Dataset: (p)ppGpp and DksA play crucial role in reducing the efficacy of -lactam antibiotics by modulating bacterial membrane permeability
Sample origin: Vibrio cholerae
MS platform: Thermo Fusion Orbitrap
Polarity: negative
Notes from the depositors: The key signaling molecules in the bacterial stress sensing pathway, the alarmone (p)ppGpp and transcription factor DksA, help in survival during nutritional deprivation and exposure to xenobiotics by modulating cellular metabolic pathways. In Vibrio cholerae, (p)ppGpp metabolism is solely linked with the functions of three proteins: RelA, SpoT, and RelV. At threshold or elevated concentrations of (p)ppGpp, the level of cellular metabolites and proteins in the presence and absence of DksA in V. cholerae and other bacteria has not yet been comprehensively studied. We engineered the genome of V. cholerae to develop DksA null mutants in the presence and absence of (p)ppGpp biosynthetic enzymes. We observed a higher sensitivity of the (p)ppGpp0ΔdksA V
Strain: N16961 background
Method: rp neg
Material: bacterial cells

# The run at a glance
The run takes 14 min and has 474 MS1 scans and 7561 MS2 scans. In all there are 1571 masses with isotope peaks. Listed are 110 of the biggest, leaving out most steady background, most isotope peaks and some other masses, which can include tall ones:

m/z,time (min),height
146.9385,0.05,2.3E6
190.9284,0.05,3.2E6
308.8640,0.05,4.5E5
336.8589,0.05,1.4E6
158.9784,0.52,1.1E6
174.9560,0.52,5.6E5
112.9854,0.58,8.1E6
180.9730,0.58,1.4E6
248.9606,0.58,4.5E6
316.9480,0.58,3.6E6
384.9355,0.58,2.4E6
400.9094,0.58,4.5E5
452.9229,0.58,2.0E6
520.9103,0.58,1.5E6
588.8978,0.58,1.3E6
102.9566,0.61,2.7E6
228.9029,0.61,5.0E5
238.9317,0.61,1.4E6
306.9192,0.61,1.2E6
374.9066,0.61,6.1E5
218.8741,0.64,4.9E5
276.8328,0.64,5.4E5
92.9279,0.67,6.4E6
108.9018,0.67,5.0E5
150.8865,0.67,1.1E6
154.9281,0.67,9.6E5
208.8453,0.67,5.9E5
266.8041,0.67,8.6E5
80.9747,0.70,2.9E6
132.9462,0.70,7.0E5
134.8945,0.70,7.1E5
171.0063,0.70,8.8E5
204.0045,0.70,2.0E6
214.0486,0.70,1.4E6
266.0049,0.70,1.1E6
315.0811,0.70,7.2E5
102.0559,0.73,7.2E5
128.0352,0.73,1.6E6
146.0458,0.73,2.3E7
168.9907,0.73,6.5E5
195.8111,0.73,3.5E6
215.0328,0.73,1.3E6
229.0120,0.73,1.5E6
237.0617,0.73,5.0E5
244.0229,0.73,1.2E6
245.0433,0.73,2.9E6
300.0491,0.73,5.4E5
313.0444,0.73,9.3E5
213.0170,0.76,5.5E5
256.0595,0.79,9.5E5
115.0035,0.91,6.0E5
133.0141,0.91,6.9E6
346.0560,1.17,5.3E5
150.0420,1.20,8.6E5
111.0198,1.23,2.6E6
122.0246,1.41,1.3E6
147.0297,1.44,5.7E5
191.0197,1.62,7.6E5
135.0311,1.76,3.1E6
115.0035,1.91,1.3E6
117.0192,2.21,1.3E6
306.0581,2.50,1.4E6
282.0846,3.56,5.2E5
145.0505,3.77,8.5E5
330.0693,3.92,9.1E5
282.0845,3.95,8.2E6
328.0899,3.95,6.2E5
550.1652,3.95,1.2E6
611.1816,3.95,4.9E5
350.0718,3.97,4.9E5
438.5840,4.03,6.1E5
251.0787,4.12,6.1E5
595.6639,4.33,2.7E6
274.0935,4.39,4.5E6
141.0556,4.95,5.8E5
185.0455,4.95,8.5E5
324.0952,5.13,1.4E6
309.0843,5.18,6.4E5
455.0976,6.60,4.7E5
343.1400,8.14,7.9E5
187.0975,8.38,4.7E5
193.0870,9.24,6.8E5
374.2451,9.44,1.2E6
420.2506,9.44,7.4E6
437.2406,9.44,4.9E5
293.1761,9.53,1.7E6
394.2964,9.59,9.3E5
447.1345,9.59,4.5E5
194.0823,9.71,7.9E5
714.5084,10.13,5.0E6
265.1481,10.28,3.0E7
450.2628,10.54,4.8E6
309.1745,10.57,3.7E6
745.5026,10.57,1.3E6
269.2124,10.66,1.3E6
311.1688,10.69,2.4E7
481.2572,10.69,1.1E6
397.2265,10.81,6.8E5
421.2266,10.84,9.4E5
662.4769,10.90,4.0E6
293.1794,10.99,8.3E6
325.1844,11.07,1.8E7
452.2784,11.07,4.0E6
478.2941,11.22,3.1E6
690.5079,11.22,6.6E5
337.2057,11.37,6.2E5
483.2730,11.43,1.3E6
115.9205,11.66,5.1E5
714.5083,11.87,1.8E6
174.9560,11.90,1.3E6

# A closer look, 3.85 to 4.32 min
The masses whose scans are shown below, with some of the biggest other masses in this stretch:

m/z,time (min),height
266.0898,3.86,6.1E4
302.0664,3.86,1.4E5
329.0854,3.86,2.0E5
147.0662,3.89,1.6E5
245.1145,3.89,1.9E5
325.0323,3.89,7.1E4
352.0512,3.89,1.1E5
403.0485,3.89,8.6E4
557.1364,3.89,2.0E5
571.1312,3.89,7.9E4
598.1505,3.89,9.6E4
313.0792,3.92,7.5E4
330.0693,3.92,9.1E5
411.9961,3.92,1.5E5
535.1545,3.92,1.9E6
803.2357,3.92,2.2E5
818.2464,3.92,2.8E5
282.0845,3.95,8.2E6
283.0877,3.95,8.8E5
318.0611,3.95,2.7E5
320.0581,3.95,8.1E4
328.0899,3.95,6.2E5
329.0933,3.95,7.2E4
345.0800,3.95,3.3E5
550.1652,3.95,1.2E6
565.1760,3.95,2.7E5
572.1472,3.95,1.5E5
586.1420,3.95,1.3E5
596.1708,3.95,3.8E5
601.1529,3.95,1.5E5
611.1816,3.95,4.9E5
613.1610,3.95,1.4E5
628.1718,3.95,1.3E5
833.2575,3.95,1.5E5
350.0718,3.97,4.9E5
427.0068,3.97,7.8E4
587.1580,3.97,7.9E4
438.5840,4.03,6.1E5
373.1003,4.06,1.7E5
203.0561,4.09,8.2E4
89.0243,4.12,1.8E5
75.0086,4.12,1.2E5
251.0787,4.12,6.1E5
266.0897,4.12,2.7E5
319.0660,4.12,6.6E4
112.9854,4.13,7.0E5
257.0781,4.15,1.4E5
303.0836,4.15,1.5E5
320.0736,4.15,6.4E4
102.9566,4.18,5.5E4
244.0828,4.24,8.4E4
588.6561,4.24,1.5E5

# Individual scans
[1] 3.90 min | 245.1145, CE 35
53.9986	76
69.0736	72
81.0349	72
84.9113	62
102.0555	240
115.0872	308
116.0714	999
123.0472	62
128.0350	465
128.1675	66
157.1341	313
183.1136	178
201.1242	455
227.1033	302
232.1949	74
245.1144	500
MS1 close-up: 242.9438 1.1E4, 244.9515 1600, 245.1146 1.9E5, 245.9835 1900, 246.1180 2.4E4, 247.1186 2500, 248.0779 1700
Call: Val-Glu, C10H18N2O5, [M-H]-, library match (level 2). SMILES CC(C)C(N)C(=O)NC(CCC(=O)O)C(=O)O.
Assigned peaks: m/z 102.0555 C4H8NO2- | m/z 115.0872 C5H11N2O- | m/z 116.0714 C5H10NO2- | m/z 128.0350 C5H6NO3- | m/z 157.1341 C8H17N2O- (loss of C2O4) | m/z 183.1136 C9H15N2O2- (loss of CH2O3) | m/z 201.1242 C9H17N2O3- (loss of CO2) | m/z 227.1033 C10H15N2O4- (loss of H2O) | m/z 245.1144 precursor

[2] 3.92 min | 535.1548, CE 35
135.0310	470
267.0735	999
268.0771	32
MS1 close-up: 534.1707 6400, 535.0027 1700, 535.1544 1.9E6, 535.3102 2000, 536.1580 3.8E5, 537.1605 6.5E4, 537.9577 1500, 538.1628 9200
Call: Composition C20H23N8O10-; not identified further.
Assigned peaks: m/z 135.0310 C5H3N4O-

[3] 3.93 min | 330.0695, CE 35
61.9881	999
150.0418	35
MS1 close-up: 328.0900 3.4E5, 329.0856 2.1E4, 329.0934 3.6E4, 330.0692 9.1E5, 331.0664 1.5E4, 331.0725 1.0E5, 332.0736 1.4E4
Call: No confident formula. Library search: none.

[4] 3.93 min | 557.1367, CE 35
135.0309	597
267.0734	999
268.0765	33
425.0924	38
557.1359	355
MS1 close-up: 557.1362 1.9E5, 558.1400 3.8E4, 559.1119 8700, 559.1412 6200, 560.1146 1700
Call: Composition C20H22N8NaO10-; not identified further. Another ion of the same compound would help confirm this.
Assigned peaks: m/z 135.0309 C5H3N4O- | m/z 267.0734 C10H11N4O5- | m/z 557.1359 precursor

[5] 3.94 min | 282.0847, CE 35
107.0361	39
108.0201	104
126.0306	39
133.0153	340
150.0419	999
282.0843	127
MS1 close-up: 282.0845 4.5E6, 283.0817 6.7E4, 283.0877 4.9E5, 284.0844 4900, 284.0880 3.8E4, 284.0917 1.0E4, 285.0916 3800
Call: [M-H]- of Guanosine (C10H13N5O5); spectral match. Nc1nc(=O)c2ncn(C3OC(CO)C(O)C3O)c2[nH]1.
Assigned peaks: m/z 107.0361 C4H3N4- | m/z 108.0201 C4H2N3O- | m/z 126.0306 C4H4N3O2- | m/z 150.0419 C5H4N5O- | m/z 282.0843 precursor

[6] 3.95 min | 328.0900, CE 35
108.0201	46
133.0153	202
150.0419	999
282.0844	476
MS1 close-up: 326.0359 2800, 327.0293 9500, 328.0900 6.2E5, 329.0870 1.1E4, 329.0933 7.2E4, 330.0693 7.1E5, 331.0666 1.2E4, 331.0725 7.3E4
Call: Appears at about the same time as scan 5, and the two masses fit one molecule, C10H13N5O5, as [M-H]- there and [M+HCOO]- here. The ion is then C11H14N5O7-.
Assigned peaks: m/z 108.0201 C4H2N3O- | m/z 150.0419 C5H4N5O- | m/z 282.0844 C10H12N5O5- (loss of CH2O2)

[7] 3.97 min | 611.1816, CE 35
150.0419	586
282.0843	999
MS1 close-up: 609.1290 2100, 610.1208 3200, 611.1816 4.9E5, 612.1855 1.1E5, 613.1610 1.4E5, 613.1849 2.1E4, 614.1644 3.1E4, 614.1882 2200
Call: Composition C21H27N10O12-; not identified further. Another ion of the same compound would help confirm this.
Assigned peaks: m/z 150.0419 C5H4N5O- | m/z 282.0843 C10H12N5O5-

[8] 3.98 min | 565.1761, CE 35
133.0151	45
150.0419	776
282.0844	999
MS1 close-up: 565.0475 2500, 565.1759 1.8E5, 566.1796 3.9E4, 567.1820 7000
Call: Appears at about the same time as scan 5, and the two masses fit one molecule, C10H13N5O5, as [M-H]- there and [2M-H]- here. The ion is then C20H25N10O10-.
Assigned peaks: m/z 150.0419 C5H4N5O-

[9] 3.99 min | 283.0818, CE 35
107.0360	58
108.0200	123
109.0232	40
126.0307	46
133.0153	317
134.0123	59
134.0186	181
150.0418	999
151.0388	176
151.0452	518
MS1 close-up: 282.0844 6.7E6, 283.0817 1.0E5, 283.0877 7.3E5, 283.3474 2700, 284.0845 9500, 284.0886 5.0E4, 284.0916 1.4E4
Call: No confident formula. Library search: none. The spectrum may be mixed.

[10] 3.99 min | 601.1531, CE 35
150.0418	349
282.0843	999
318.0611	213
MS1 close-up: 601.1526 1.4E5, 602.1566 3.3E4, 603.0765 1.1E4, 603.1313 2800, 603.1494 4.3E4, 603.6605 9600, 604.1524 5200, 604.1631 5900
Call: Elutes with scan 7, and together they fit one molecule, C20H26N10O10, as [M+HCOO]- there and [M+Cl]- here. So this ion is probably C20H26ClN10O10-.
Assigned peaks: m/z 150.0418 C5H4N5O- | m/z 282.0843 C10H12N5O5-

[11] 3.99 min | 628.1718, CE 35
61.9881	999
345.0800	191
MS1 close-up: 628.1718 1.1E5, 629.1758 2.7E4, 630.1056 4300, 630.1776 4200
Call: Elutes with scan 7, and together they fit one molecule, C20H26N10O10, as [M+HCOO]- there and [M+NO3]- here. From this scan alone: No confident formula. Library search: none.

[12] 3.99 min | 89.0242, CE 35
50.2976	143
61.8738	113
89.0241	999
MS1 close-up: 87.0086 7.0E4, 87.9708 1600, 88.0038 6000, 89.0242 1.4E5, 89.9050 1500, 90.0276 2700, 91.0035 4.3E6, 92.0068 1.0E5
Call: Composition C3H5O3-; not identified further. Possibly formed in the source.

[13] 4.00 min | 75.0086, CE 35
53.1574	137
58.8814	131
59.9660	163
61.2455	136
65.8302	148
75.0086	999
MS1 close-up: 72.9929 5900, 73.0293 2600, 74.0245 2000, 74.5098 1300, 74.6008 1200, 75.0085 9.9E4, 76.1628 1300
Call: Composition C2H3O3-; not identified further. This scan alone may not settle the call.

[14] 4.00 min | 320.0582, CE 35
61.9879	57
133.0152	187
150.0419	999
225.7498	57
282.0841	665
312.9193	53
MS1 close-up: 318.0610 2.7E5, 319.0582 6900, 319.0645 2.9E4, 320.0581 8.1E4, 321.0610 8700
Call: Likely Guanosine, Nc1nc2c(ncn2C2OC(CO)C(O)C2O)c(=O)[nH]1 (C10H13N5O5, [M+Cl]-). The selected precursor is its M+2 isotope peak.

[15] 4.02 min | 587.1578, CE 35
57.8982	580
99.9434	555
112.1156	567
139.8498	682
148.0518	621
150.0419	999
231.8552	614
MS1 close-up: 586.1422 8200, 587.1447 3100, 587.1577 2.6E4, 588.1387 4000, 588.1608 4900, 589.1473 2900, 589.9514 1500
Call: Elutes with scan 5, and together they fit one molecule, C10H13N5O5, as [M-H]- there and [2M+Na-2H]- here. That would make the ion C20H24N10NaO10-.

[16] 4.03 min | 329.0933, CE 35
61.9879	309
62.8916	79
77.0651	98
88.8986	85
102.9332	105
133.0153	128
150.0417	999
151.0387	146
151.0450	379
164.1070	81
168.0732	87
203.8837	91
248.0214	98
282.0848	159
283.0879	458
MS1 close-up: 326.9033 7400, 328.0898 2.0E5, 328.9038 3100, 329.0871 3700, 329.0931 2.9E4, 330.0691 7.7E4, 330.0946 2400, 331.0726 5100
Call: Composition C11H14N5O7-; not identified further. Class: Purine nucleosides. The selected precursor is its M+1 isotope peak.

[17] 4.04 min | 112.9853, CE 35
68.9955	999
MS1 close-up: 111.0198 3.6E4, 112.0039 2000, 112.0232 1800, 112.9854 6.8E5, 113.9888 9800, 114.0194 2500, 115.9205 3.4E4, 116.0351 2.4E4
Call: Likely Trifluoroacetic acid, O=C(O)C(F)(F)F (C2HF3O2, [M-H]-). Class: Carboxylic acids and derivatives.
Assigned peaks: m/z 68.9955 CF3- (loss of CO2)
Possible structures for C2HF3O2 [M-H]- (probability): 0.81 Trifluoroacetic acid, O=C(O)C(F)(F)F | 0.19 something else

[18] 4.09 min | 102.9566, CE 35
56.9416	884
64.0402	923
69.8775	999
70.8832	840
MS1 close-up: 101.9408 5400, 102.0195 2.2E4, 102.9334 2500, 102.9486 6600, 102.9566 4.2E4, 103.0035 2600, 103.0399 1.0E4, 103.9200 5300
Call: Likely inorganic or metal-containing ion.

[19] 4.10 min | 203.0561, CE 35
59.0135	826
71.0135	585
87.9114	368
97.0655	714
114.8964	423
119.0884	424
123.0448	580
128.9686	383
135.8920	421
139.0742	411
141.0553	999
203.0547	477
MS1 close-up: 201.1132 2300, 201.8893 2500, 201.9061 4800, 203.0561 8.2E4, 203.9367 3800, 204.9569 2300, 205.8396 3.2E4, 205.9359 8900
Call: Composition C8H11O6-; not identified further.
Assigned peaks: m/z 59.0135 C2H3O2- | m/z 71.0135 C3H3O2- | m/z 97.0655 C6H9O- | m/z 123.0448 C7H7O2- (loss of CH4O4) | m/z 141.0553 C7H9O3- (loss of CH2O3) | m/z 203.0547 precursor
Possible structures for C8H12O6 [M-H]- (probability): 0.17 pentane-1,3,5-tricarboxylic acid, O=C(O)CCC(CCC(=O)O)C(=O)O | 0.12 2-(2-hydroxyethyl)-4-oxohexanedioic acid, O=C(O)CC(=O)CC(CCO)C(=O)O | 0.05 3-(carboxymethyl)-3-methylpentanedioic acid, CC(CC(=O)O)(CC(=O)O)CC(=O)O | 0.66 something else

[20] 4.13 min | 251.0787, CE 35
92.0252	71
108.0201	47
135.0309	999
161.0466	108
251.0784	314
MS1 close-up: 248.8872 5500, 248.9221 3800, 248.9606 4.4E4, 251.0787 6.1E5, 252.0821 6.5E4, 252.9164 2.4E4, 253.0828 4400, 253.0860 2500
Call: Putatively Deoxyinosine (C10H12N4O4, [M-H]-): O=c1[nH]cnc2c1ncn2C1CC(O)C(CO)O1. (Nucleosides, nucleotides, and analogues > Purine nucleosides).
Assigned peaks: m/z 92.0252 C4H2N3- | m/z 108.0201 C4H2N3O- | m/z 135.0309 C5H3N4O- | m/z 161.0466 C7H5N4O- (loss of C3H6O3) | m/z 251.0784 precursor

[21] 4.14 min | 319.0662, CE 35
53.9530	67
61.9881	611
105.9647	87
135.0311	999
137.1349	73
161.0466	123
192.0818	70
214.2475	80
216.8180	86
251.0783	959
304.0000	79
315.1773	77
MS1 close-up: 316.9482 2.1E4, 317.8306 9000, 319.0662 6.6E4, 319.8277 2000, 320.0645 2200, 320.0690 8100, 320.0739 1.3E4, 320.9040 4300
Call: Appears at about the same time as scan 20, and the two masses fit one molecule, C10H12N4O4, as [M-H]- there and [M-H+HCOONa]- here. So this ion is probably C11H12N4NaO6-.
Assigned peaks: m/z 135.0311 C5H3N4O- | m/z 161.0466 C7H5N4O- | m/z 251.0783 C10H11N4O4- (loss of CHNaO2)

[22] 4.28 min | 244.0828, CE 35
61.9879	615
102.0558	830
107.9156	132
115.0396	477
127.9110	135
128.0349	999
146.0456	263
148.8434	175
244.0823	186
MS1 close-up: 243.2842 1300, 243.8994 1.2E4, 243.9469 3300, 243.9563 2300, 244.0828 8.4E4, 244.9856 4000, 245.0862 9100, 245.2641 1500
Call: Composition C10H14NO6-; not identified further. Class: Carboxylic acids and derivatives.
Assigned peaks: m/z 102.0558 C4H8NO2- | m/z 115.0396 C5H7O3- | m/z 128.0349 C5H6NO3- | m/z 146.0456 C5H8NO4- (loss of C5H6O2) | m/z 244.0823 precursor

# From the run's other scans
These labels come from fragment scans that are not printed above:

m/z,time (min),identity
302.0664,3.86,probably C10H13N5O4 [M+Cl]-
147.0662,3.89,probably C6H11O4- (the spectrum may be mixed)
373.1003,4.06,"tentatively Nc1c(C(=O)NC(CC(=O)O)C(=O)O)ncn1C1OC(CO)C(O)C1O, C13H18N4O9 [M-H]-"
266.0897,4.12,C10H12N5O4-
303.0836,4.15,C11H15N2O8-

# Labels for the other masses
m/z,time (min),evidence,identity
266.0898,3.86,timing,probably [M-H]- of the molecule that gives 302.0664 (C10H13N5O4)
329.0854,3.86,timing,probably [M+NO3]- of the molecule that gives 302.0664 (C10H13N5O4)
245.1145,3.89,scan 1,"putatively Val-Glu, C10H18N2O5 [M-H]-"
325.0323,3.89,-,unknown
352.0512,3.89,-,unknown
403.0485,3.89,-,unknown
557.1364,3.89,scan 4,probably C20H22N8NaO10-
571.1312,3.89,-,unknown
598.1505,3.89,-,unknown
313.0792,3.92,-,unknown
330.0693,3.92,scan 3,unknown
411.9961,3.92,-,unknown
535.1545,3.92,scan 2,C20H23N8O10-
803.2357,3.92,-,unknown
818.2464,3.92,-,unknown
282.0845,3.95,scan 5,"putatively Guanosine, C10H13N5O5 [M-H]-"
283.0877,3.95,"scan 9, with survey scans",probably an isotope peak of 282.0845
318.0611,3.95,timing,probably [M+Cl]- of the molecule that gives 282.0845 (putatively Guanosine)
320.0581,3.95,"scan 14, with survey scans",probably an isotope peak of 318.0611
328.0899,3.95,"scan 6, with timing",probably [M+HCOO]- of the molecule that gives 282.0845 (putatively Guanosine)
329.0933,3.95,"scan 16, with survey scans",probably an isotope peak of 328.0899
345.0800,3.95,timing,probably [M+NO3]- of the molecule that gives 282.0845 (putatively Guanosine)
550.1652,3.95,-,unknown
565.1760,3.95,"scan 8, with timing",probably [2M-H]- of the molecule that gives 282.0845 (putatively Guanosine)
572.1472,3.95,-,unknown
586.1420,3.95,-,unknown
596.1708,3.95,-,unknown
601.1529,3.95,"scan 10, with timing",probably [M+Cl]- of the molecule that gives 611.1816 (C20H26N10O10)
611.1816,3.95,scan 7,"probably C21H27N10O12-, which with 601.1529 and 628.1718 fits [M+HCOO]- of C20H26N10O10"
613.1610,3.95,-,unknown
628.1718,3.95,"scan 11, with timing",probably [M+NO3]- of the molecule that gives 611.1816 (C20H26N10O10)
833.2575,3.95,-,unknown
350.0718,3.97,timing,probably [M-H+HCOONa]- of the molecule that gives 282.0845 (putatively Guanosine)
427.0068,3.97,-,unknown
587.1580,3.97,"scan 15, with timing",probably [2M+Na-2H]- of the molecule that gives 282.0845 (putatively Guanosine)
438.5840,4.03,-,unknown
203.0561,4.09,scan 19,C8H11O6-
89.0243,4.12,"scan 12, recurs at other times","probably C3H5O3- (perhaps background, or a peak's tail)"
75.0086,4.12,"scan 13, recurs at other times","probably C2H3O3- (perhaps background, or a peak's tail)"
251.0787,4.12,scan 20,"putatively Deoxyinosine, C10H12N4O4 [M-H]-"
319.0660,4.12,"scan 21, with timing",probably [M-H+HCOONa]- of the molecule that gives 251.0787 (putatively Deoxyinosine)
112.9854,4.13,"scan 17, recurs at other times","likely Trifluoroacetic acid, C2HF3O2 [M-H]-, usually a lab contaminant (perhaps background, or a peak's tail)"
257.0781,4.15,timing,probably [M-H]- of the molecule that gives 303.0836 (C10H14N2O6)
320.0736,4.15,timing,probably [M+NO3]- of the molecule that gives 303.0836 (C10H14N2O6)
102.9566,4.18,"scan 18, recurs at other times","probably an inorganic or metal-containing ion (perhaps background, or a peak's tail)"
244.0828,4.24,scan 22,C10H14NO6-
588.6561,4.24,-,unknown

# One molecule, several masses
- At 3.86 min, 3 masses probably come from one molecule, C10H13N5O4: 302.0664 [M+Cl]-, 266.0898 [M-H]- and 329.0854 [M+NO3]-.
- At 3.95 min, 7 masses probably come from one molecule, putatively Guanosine (C10H13N5O5): 282.0845 [M-H]-, 328.0899 [M+HCOO]-, 318.0611 [M+Cl]-, 345.0800 [M+NO3]-, 350.0718 [M-H+HCOONa]-, 565.1760 [2M-H]- and 587.1580 [2M+Na-2H]-.
- At 3.95 min, 3 masses probably come from one molecule, C20H26N10O10: 611.1816 [M+HCOO]-, 601.1529 [M+Cl]- and 628.1718 [M+NO3]-.
- At 4.12 min, 2 masses probably come from one molecule, putatively Deoxyinosine (C10H12N4O4): 251.0787 [M-H]- and 319.0660 [M-H+HCOONa]-.
- At 4.15 min, 3 masses probably come from one molecule, C10H14N2O6: 303.0836 [M+HCOO]-, 257.0781 [M-H]- and 320.0736 [M+NO3]-.